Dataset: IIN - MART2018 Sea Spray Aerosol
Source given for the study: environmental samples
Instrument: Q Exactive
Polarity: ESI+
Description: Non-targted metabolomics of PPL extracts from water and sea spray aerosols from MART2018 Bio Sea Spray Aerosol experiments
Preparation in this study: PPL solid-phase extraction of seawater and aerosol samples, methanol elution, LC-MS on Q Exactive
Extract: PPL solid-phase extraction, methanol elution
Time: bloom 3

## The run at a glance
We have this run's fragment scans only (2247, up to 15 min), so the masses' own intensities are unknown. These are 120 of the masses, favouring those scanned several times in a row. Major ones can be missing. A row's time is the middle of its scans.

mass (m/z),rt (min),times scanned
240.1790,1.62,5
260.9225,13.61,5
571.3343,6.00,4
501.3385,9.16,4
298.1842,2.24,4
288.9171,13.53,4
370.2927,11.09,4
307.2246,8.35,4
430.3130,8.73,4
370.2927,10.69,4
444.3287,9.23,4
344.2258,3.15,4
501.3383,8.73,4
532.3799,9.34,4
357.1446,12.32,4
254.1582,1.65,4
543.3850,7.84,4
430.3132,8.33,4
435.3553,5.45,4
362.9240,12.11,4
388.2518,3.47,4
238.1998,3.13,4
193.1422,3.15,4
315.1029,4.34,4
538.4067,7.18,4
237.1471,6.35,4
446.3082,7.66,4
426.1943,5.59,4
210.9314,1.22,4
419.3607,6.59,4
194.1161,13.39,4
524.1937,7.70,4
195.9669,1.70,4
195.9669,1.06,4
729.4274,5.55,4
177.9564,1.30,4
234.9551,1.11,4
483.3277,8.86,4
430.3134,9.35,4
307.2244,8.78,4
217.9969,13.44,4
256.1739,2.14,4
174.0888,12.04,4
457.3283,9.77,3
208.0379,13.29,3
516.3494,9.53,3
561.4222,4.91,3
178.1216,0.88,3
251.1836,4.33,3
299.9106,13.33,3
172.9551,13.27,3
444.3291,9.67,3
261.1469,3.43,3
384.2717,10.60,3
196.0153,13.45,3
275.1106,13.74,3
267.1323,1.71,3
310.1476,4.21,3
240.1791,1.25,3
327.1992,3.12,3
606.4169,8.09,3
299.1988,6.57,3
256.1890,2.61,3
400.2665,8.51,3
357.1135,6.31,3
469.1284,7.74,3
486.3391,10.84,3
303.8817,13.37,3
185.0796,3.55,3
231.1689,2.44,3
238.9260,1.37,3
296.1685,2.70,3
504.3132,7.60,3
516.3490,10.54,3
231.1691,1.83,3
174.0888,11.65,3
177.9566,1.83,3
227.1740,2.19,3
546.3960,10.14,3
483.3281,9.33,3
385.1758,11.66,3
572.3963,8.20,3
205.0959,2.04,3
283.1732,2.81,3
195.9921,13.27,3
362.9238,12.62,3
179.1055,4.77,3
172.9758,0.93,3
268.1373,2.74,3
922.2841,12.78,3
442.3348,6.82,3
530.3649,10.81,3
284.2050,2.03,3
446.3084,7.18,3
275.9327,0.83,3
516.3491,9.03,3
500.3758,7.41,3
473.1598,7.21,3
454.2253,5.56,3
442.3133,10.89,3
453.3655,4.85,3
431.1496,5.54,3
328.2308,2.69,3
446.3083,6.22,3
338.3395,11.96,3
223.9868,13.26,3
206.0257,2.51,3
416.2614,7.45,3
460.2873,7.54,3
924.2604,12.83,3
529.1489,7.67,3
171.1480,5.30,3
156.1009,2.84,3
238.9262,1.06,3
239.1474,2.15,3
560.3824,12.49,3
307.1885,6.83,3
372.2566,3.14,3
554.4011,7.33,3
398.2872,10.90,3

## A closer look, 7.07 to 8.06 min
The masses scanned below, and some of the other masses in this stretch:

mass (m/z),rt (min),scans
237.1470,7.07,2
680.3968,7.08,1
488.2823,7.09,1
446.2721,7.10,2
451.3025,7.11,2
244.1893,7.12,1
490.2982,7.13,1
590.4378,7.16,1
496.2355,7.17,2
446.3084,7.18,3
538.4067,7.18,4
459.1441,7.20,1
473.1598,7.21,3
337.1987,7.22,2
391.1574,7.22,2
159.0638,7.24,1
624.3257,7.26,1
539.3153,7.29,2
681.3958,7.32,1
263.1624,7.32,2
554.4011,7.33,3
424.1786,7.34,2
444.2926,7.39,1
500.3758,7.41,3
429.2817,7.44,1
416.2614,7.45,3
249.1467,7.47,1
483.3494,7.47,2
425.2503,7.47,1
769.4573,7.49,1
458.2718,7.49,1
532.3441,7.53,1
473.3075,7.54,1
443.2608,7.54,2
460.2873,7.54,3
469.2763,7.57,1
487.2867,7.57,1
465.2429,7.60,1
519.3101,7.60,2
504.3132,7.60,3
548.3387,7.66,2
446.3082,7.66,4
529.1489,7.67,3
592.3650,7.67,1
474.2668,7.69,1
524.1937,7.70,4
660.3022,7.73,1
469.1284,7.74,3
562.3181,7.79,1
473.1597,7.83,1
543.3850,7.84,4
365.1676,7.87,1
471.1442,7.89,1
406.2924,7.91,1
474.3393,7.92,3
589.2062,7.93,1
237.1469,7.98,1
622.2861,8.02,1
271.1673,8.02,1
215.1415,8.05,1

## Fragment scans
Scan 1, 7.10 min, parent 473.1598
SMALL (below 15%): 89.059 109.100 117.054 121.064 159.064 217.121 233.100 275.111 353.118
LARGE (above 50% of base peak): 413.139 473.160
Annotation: [M+Na]+ of C19H30O12; a weak lead is CC(=O)OCC(COC(C)=O)OCC(COC(COC(C)=O)COC(C)=O)OC(C)=O or something close to it. Confidence 0.51.
Possible structures for C19H30O12 [M+Na]+ (probability):
  CC(=O)OCC(COC(C)=O)OCC(COC(COC(C)=O)COC(C)=O)OC(C)=O 0.23
  CC(=O)OCC(COCC(COC(C)=O)OC(COC(C)=O)COC(C)=O)OC(C)=O 0.12
  CC(=O)OCC(COCC(COCC(COC(C)=O)OC(C)=O)OC(C)=O)OC(C)=O (in silico) 0.03
  CC(=O)OCC(COCC(COC(C)=O)OC(C)=O)OCC(COC(C)=O)OC(C)=O (in silico) 0.03
  other 0.59
Annotated peaks:
  473.160: C19H30NaO12+ precursor
  413.139: C17H26NaO10+ (loss of C2H4O2)
  353.118: C15H22NaO8+
  159.064: C7H11O4+

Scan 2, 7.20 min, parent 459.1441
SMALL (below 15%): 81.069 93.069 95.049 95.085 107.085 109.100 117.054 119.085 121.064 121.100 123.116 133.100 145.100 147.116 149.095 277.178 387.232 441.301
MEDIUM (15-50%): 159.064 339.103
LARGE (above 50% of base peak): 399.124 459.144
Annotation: Ion C18H28NaO12+, likely [M+Na]+ of C18H28O12; structure open. Confidence 0.78.
Annotated peaks:
  459.144: C18H28NaO12+ precursor
  399.124: C16H24NaO10+ (loss of C2H4O2)
  339.103: C14H20NaO8+
  159.064: C7H11O4+
  149.095: C10H13O+
  147.116: C11H15+
  145.100: C11H13+
  133.100: C10H13+
  123.116: C9H15+
  121.100: C9H13+
  121.064: C8H9O+
  119.085: C9H11+
  117.054: C5H9O3+
  109.100: C8H13+
  107.085: C8H11+
  95.085: C7H11+
  95.049: C6H7O+
  93.069: C7H9+
  81.069: C6H9+

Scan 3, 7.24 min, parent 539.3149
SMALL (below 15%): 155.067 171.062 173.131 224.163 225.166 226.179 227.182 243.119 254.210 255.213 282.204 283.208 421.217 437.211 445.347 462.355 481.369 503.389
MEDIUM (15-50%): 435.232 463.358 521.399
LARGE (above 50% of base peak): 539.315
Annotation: Ion formula probably C27H48NaO9+.

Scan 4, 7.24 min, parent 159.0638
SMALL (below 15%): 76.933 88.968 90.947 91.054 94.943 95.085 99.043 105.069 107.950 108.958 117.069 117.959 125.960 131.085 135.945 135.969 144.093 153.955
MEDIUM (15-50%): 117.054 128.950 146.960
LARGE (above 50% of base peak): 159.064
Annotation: Ion formula probably C7H11O4+. Possibly formed in the source.

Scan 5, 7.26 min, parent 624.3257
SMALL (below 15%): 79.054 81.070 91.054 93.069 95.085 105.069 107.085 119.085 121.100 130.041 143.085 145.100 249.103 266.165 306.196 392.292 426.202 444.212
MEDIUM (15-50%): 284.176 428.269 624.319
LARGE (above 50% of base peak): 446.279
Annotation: Tentative formulas, best first: C32H51NO9P+ 0.84. Top candidate: [M+H]+ of C32H50NO9P. Assuming C32H51NO9P+: assigned ions: 446.279 C26H41NO3P+, 444.212 C21H35NO7P+, 426.202 C21H33NO6P+, 392.292 C27H38NO+, 145.100 C11H13+, 143.085 C11H11+, 121.100 C9H13+, 119.085 C9H11+, 107.085 C8H11+, 105.069 C8H9+, 95.085 C7H11+, 93.069 C7H9+, 91.054 C7H7+, 81.070 C6H9+, 79.054 C6H7+.

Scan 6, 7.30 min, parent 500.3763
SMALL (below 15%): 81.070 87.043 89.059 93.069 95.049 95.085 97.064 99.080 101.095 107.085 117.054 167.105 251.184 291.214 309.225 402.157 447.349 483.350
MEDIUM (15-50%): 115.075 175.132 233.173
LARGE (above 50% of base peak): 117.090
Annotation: Likely PPG (8), CC(O)COC(C)COC(C)COC(C)COC(C)COC(C)COC(C)COC(C)CO (C24H50O9, [M+NH4]+). Confidence 0.75. Class: Organooxygen compounds.
Possible structures for C24H50O9 [M+NH4]+ (probability):
  PPG (8), CC(O)COC(C)COC(C)COC(C)COC(C)COC(C)COC(C)COC(C)CO 0.75
  OCCCOCCCOCCCOCCCOCCCOCCCOCCCOCCCO 0.05
  CC(O)COC(C)COC(C)COC(C)COCC(C)OCC(C)OCC(C)OCC(C)O 0.04
  other 0.16
Annotated peaks:
  483.350: C24H51O9+ (loss of NH3)
  233.173: C12H25O4+
  175.132: C9H19O3+
  117.090: C6H13O2+
  117.054: C5H9O3+
  115.075: C6H11O2+
  101.095: C6H13O+
  99.080: C6H11O+
  89.059: C4H9O2+ from *COC(C)CO

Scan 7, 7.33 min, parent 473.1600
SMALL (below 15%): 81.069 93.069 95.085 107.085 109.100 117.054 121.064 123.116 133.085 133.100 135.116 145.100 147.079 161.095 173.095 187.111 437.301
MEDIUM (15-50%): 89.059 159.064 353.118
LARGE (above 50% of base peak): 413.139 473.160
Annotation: Losses from the precursor: C2H4O2 to 413.139. Low-mass fragments fit 159.064 C7H11O4+, 145.100 C11H13+, 135.116 C10H15+, 133.100 C10H13+, 133.085 C6H13O3+, 123.116 C9H15+, 121.064 C8H9O+, 117.054 C5H9O3+, 109.100 C8H13+, 107.085 C8H11+, 95.085 C7H11+, 93.069 C7H9+, 89.059 C4H9O2+, 81.069 C6H9+. Possible markers: 89.059 (polyethylene glycol unit). Tentative formulas, best first: C19H30NaO12+ 0.25; C25H29O7S+ 0.12.

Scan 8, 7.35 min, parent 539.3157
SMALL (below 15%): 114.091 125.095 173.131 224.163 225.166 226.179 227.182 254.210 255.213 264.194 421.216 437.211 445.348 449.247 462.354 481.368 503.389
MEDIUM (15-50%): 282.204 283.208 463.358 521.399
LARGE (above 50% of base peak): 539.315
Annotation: Composition C27H48NaO9+; not identified further. This ion alone may not settle the call.

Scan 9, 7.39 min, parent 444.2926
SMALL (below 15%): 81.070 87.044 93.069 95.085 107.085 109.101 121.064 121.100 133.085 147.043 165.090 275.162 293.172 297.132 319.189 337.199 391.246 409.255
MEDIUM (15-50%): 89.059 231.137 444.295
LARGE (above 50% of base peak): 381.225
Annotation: Ion formula probably C23H42NO7+. The call may need more than this one scan. Confidence 0.66.
Annotated peaks:
  444.295: C23H42NO7+ precursor
  409.255: C23H37O6+ (loss of H2O + NH3)
  391.246: C23H35O5+ (loss of 2 H2O + NH3)
  381.225: C21H33O6+
  231.137: C15H19O2+
  165.090: C10H13O2+
  147.043: C9H7O2+
  133.085: C6H13O3+
  121.100: C9H13+
  121.064: C8H9O+
  109.101: C8H13+
  107.085: C8H11+
  95.085: C7H11+
  93.069: C7H9+
  89.059: C4H9O2+
  87.044: C4H7O2+
  81.070: C6H9+

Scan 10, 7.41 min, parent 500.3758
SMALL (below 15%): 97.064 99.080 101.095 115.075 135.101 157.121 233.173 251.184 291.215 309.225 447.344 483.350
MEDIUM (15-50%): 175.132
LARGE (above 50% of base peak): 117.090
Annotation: Likely PPG (8), CC(O)COC(C)COC(C)COC(C)COC(C)COC(C)COC(C)COC(C)CO (C24H50O9, [M+NH4]+). Confidence 0.77.
Possible structures for C24H50O9 [M+NH4]+ (probability):
  PPG (8), CC(O)COC(C)COC(C)COC(C)COC(C)COC(C)COC(C)COC(C)CO 0.77
  OCCCOCCCOCCCOCCCOCCCOCCCOCCCOCCCO 0.05
  CC(O)COC(C)COC(C)COC(C)COCC(C)OCC(C)OCC(C)OCC(C)O 0.04
  other 0.14
Annotated peaks:
  483.350: C24H51O9+ (loss of NH3)
  233.173: C12H25O4+
  175.132: C9H19O3+
  117.090: C6H13O2+
  115.075: C6H11O2+
  99.080: C6H11O+

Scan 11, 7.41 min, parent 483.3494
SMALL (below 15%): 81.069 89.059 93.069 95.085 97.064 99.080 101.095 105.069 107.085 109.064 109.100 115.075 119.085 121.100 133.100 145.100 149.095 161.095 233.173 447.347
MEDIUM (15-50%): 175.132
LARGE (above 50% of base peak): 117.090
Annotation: Appears at about the same time as scan 6, and the two masses fit one molecule, C24H50O9, as [M+NH4]+ there and [M+H]+ here. [M+H]+ of C24H50O9; probably PPG (8), CC(O)COC(C)COC(C)COC(C)COC(C)COC(C)COC(C)COC(C)CO or a near isomer. Confidence 0.89.
Possible structures for C24H50O9 [M+H]+ (probability):
  PPG (8), CC(O)COC(C)COC(C)COC(C)COC(C)COC(C)COC(C)COC(C)CO 0.32
  CC(O)COC(C)COC(C)COC(C)COCC(C)OCC(C)OCC(C)OCC(C)O 0.06
  other 0.62
Annotated peaks:
  233.173: C12H25O4+
  175.132: C9H19O3+
  117.090: C6H13O2+
  115.075: C6H11O2+
  99.080: C6H11O+

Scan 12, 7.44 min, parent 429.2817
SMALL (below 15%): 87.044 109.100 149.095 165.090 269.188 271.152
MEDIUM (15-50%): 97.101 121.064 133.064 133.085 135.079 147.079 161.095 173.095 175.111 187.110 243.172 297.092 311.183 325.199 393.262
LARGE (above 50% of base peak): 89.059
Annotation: Ion C23H41O7+, likely [M+H]+ of C23H40O7; structure open. Confidence 0.72.
Annotated peaks:
  325.199: C18H29O5+
  311.183: C17H27O5+
  271.152: C14H23O5+
  187.110: C13H15O+
  175.111: C12H15O+
  173.095: C12H13O+
  165.090: C10H13O2+
  161.095: C11H13O+
  149.095: C10H13O+
  147.079: C10H11O+
  135.079: C9H11O+
  133.085: C6H13O3+
  133.064: C9H9O+
  121.064: C8H9O+
  109.100: C8H13+
  97.101: C7H13+
  89.059: C4H9O2+
  87.044: C4H7O2+

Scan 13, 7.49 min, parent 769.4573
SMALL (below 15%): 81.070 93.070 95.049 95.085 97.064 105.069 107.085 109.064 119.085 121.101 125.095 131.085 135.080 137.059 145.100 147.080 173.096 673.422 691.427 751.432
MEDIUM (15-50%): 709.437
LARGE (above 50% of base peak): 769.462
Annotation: Losses from the precursor: C2H4O2 to 709.437. Low-mass fragments fit 145.100 C11H13+, 131.085 C10H11+, 125.095 C8H13O+, 121.101 C9H13+, 119.085 C9H11+, 109.064 C7H9O+, 107.085 C8H11+, 105.069 C8H9+, 97.064 C6H9O+, 95.085 C7H11+, 95.049 C6H7O+, 93.070 C7H9+, 81.070 C6H9+.

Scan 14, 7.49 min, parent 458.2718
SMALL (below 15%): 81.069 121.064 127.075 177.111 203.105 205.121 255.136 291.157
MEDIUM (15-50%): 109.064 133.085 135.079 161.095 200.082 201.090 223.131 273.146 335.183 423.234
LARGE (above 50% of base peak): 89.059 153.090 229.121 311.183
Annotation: Ion C23H40NO8+, likely [M+NH4]+ of C23H36O8; structure open. Confidence 0.84.
Annotated peaks:
  423.234: C23H35O7+ (loss of H2O + NH3)
  311.183: C17H27O5+
  229.121: C15H17O2+
  223.131: C13H19O3+
  205.121: C13H17O2+
  203.105: C13H15O2+
  201.090: C13H13O2+
  200.082: C13H12O2+•
  177.111: C8H17O4+
  161.095: C11H13O+
  153.090: C9H13O2+
  135.079: C9H11O+
  133.085: C6H13O3+
  127.075: C7H11O2+
  121.064: C8H9O+
  109.064: C7H9O+
  89.059: C4H9O2+
  81.069: C6H9+

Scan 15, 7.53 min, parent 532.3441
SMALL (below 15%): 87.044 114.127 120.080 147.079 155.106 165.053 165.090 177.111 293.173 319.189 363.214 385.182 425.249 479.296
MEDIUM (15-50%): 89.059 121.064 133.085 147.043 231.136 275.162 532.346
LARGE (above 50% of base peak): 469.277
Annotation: Low-mass fragments fit 165.090 C10H13O2+, 155.106 C9H15O2+, 133.085 C6H13O3+, 121.064 C8H9O+, 120.080 C8H10N+, 114.127 C7H16N+, 89.059 C4H9O2+, 87.044 C4H7O2+. Possible markers: 133.085 (polyethylene glycol unit), 89.059 (polyethylene glycol unit).

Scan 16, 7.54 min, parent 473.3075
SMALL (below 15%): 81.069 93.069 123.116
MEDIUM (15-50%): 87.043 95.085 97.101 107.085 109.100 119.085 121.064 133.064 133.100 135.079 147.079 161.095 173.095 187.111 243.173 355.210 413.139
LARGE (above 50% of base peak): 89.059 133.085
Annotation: Tentative formulas, best first: C25H45O8+ 0.79. Top candidate: [M+H]+ of C25H44O8. Assuming C25H45O8+: fragment formulas: 355.210 C19H31O6+, 243.173 C17H23O+, 187.111 C13H15O+, 173.095 C12H13O+, 161.095 C11H13O+, 147.079 C10H11O+, 135.079 C9H11O+, 133.100 C10H13+, 133.085 C6H13O3+, 133.064 C9H9O+, 123.116 C9H15+, 121.064 C8H9O+, 119.085 C9H11+, 109.100 C8H13+, 107.085 C8H11+, 97.101 C7H13+, 95.085 C7H11+, 93.069 C7H9+, 89.059 C4H9O2+, 87.043 C4H7O2+, 81.069 C6H9+.

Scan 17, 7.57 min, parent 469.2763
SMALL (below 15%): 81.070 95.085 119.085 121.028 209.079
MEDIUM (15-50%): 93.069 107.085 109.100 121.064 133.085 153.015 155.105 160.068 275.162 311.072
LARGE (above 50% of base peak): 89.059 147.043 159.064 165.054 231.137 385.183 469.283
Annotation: Tentative formulas, best first: C25H41O8+ 0.69. Assuming C25H41O8+: assigned product ions: 385.183 C19H29O8+, 275.162 C17H23O3+, 231.137 C15H19O2+, 209.079 C11H13O4+, 165.054 C9H9O3+, 159.064 C7H11O4+, 155.105 C9H15O2+, 147.043 C9H7O2+, 133.085 C6H13O3+, 121.064 C8H9O+, 121.028 C7H5O2+, 119.085 C9H11+, 109.100 C8H13+, 107.085 C8H11+, 95.085 C7H11+, 93.069 C7H9+, 89.059 C4H9O2+, 81.070 C6H9+.

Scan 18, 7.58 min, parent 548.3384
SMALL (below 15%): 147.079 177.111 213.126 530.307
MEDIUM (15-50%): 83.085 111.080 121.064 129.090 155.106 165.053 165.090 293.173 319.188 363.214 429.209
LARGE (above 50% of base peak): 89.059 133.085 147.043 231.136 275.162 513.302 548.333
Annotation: Losses from the precursor: H2O + NH3 to 513.302. Low-mass fragments fit 155.106 C9H15O2+, 133.085 C6H13O3+, 129.090 C7H13O2+, 121.064 C8H9O+, 111.080 C7H11O+, 89.059 C4H9O2+, 83.085 C6H11+. Possible markers: 133.085 (polyethylene glycol unit), 89.059 (polyethylene glycol unit).

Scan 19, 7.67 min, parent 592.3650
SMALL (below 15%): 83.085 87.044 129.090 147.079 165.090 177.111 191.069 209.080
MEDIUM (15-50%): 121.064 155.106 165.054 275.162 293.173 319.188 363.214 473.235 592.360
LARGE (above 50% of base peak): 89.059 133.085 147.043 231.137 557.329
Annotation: Ion C29H54NO11+, likely [M+NH4]+ of C29H50O11; structure open. Confidence 0.82.
Annotated peaks:
  592.360: C29H54NO11+ precursor
  557.329: C29H49O10+ (loss of H2O + NH3)
  319.188: C19H27O4+
  293.173: C17H25O4+
  275.162: C17H23O3+
  231.137: C15H19O2+
  209.080: C11H13O4+
  191.069: C11H11O3+
  177.111: C8H17O4+
  165.090: C10H13O2+
  165.054: C9H9O3+
  155.106: C9H15O2+
  147.079: C10H11O+
  147.043: C9H7O2+
  133.085: C6H13O3+
  129.090: C7H13O2+
  121.064: C8H9O+
  89.059: C4H9O2+
  87.044: C4H7O2+
  83.085: C6H11+

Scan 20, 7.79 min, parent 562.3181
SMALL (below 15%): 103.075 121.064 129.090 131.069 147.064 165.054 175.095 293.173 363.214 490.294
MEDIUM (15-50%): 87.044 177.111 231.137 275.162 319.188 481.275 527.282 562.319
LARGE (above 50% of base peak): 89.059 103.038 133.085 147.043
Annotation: Ion C27H48NO11+, likely [M+NH4]+ of C27H44O11; structure open. Confidence 0.86.
Annotated peaks:
  562.319: C27H48NO11+ precursor
  527.282: C27H43O10+ (loss of H2O + NH3)
  481.275: C26H41O8+
  293.173: C17H25O4+
  275.162: C17H23O3+
  231.137: C15H19O2+
  177.111: C8H17O4+
  175.095: C8H15O4+
  165.054: C9H9O3+
  147.064: C6H11O4+
  147.043: C9H7O2+
  133.085: C6H13O3+
  131.069: C6H11O3+
  129.090: C7H13O2+
  121.064: C8H9O+
  103.075: C5H11O2+
  103.038: C4H7O3+
  89.059: C4H9O2+
  87.044: C4H7O2+

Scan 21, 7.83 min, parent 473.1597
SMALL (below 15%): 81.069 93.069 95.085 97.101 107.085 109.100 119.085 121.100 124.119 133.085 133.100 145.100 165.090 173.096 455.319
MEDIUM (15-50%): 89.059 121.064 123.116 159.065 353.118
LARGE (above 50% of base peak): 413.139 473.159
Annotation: Ion C19H30NaO12+, likely [M+Na]+ of C19H30O12; structure open. This scan alone may not settle the call. Confidence 0.88.
Possible structures for C19H30O12 [M+Na]+ (probability):
  CC(=O)OCC(COC(C)=O)OCC(COC(COC(C)=O)COC(C)=O)OC(C)=O 0.18
  CC(=O)OCC(COCC(COC(C)=O)OC(COC(C)=O)COC(C)=O)OC(C)=O 0.09
  CC(=O)OCC(COCC(COCC(COC(C)=O)OC(C)=O)OC(C)=O)OC(C)=O (in silico) 0.03
  other 0.70
Annotated peaks:
  473.159: C19H30NaO12+ precursor
  413.139: C17H26NaO10+ (loss of C2H4O2)
  353.118: C15H22NaO8+
  173.096: C12H13O+
  165.090: C10H13O2+
  159.065: C7H11O4+
  145.100: C11H13+
  133.100: C10H13+
  133.085: C6H13O3+
  123.116: C9H15+
  121.100: C9H13+
  121.064: C8H9O+
  119.085: C9H11+
  109.100: C8H13+
  107.085: C8H11+
  97.101: C7H13+
  95.085: C7H11+
  93.069: C7H9+
  89.059: C4H9O2+
  81.069: C6H9+

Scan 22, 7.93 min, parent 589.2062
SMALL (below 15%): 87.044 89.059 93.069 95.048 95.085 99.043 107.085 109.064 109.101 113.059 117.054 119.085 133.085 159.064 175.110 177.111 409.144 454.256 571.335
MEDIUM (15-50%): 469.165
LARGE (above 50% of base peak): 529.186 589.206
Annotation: Ion formula probably C24H38NaO15+. Confidence 0.71.
Annotated peaks:
  589.206: C24H38NaO15+ precursor
  529.186: C22H34NaO13+ (loss of C2H4O2)
  469.165: C20H30NaO11+
  409.144: C18H26NaO9+
  159.064: C7H11O4+
  133.085: C6H13O3+
  117.054: C5H9O3+
  99.043: C5H7O2+
  89.059: C4H9O2+

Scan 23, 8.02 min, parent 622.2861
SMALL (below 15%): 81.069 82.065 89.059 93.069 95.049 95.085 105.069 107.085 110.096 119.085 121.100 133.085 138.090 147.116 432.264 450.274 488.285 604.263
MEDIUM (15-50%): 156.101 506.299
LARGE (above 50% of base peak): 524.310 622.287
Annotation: Losses from the precursor: H3PO4 to 524.310. Low-mass fragments fit 156.101 C8H14NO2+, 147.116 C11H15+, 138.090 C8H12NO+, 133.085 C6H13O3+, 121.100 C9H13+, 119.085 C9H11+, 110.096 C7H12N+, 107.085 C8H11+, 105.069 C8H9+, 95.085 C7H11+, 95.049 C6H7O+, 93.069 C7H9+, 89.059 C4H9O2+, 82.065 C5H8N+, 81.069 C6H9+.

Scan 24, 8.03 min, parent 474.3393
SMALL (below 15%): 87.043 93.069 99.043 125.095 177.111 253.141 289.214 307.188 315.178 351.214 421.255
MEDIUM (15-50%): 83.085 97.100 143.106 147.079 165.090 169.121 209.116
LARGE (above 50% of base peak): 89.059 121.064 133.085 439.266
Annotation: Ion formula probably C25H48NO7+. This ion alone may not settle the call. Confidence 0.84.
Annotated peaks:
  315.178: C16H27O6+
  253.141: C14H21O4+
  209.116: C12H17O3+
  169.121: C10H17O2+
  165.090: C10H13O2+
  147.079: C10H11O+
  143.106: C8H15O2+
  125.095: C8H13O+
  121.064: C8H9O+
  99.043: C5H7O2+
  97.100: C7H13+
  93.069: C7H9+
  87.043: C4H7O2+
  83.085: C6H11+

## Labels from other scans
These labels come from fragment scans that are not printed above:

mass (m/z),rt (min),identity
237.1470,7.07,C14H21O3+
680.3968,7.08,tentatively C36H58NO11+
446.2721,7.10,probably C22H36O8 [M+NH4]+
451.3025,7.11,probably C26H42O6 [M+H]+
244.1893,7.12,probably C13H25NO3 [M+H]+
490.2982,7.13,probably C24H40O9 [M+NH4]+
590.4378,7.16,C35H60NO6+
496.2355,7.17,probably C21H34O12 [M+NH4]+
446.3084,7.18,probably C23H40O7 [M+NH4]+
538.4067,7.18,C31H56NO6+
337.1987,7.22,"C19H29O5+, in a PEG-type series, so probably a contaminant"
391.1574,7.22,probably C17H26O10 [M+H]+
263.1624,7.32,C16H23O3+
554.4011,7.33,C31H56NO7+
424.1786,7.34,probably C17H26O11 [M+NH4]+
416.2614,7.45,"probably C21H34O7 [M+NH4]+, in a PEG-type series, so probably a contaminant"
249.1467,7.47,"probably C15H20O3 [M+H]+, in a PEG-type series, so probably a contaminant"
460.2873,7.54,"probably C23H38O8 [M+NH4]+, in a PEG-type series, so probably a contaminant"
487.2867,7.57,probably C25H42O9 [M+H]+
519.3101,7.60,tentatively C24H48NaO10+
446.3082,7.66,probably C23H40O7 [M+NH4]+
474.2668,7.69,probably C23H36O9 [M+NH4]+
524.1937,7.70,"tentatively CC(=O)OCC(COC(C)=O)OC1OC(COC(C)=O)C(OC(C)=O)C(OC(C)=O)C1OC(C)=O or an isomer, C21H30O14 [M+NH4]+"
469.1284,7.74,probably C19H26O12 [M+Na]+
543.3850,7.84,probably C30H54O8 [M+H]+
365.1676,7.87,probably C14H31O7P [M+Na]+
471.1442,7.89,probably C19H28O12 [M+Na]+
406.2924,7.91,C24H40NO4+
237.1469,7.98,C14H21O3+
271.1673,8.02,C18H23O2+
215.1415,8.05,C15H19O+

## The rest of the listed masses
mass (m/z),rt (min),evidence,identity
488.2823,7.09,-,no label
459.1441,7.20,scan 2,probably C18H28O12 [M+Na]+
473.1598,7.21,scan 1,"tentatively CC(=O)OCC(COC(C)=O)OCC(COC(COC(C)=O)COC(C)=O)OC(C)=O or an isomer, C19H30O12 [M+Na]+, usually a lab contaminant"
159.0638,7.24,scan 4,tentatively C7H11O4+
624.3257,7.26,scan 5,no label
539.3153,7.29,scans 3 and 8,tentatively C27H48NaO9+
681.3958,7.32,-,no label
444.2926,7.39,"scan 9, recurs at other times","tentatively C23H42NO7+ (perhaps background, or a peak's tail)"
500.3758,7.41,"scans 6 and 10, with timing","probably [M+NH4]+ of the molecule that gives 483.3494 (likely PPG (8) or an isomer), usually a lab contaminant"
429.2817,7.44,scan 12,probably C23H40O7 [M+H]+
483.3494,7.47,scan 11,"likely PPG (8) or an isomer, C24H50O9 [M+H]+, usually a lab contaminant"
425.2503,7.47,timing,"probably [M+H-H2O]+ of the molecule that gives 460.2873 (C23H38O8), in a PEG-type series, so probably a contaminant"
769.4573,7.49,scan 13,no label
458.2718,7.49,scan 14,probably C23H36O8 [M+NH4]+
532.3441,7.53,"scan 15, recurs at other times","no label (perhaps background, or a peak's tail)"
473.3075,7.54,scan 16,no label
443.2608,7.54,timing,"probably [M+H]+ of the molecule that gives 460.2873 (C23H38O8), in a PEG-type series, so probably a contaminant"
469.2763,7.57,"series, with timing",probably [M+H-H2O]+ of the molecule that gives 487.2867 (C25H42O9)
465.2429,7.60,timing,"probably [M+Na]+ of the molecule that gives 460.2873 (C23H38O8), in a PEG-type series, so probably a contaminant"
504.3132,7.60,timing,probably [M+NH4]+ of the molecule that gives 487.2867 (C25H42O9)
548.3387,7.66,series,"probably an ethoxylated polymer, in a series 44.026 Da apart in neutral mass"
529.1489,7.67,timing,probably [M+Na]+ of the molecule that gives 524.1937 (C21H30O14)
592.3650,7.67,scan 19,"probably C29H50O11 [M+NH4]+, in a PEG-type series, so probably a contaminant"
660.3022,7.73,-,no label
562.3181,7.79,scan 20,probably C27H44O11 [M+NH4]+
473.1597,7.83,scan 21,probably C19H30O12 [M+Na]+
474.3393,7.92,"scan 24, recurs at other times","tentatively C25H48NO7+ (perhaps background, or a peak's tail)"
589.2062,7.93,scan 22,tentatively C24H38NaO15+
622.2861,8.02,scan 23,no label

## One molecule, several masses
- At 7.47 min, 2 masses probably come from one molecule, likely PPG (8) or an isomer (C24H50O9), usually a lab contaminant: 483.3494 [M+H]+ and 500.3758 [M+NH4]+.
- At 7.54 min, 4 masses probably come from one molecule, C23H38O8, in a PEG-type series, so probably a contaminant: 460.2873 [M+NH4]+, 443.2608 [M+H]+, 465.2429 [M+Na]+ and 425.2503 [M+H-H2O]+.
- At 7.57 min, 3 masses probably come from one molecule, C25H42O9: 487.2867 [M+H]+, 504.3132 [M+NH4]+ and 469.2763 [M+H-H2O]+.
- At 7.70 min, 2 masses probably come from one molecule, tentatively CC(=O)OCC(COC(C)=O)OC1OC(COC(C)=O)C(OC(C)=O)C(OC(C)=O)C1OC(C)=O or an isomer (C21H30O14): 524.1937 [M+NH4]+ and 529.1489 [M+Na]+.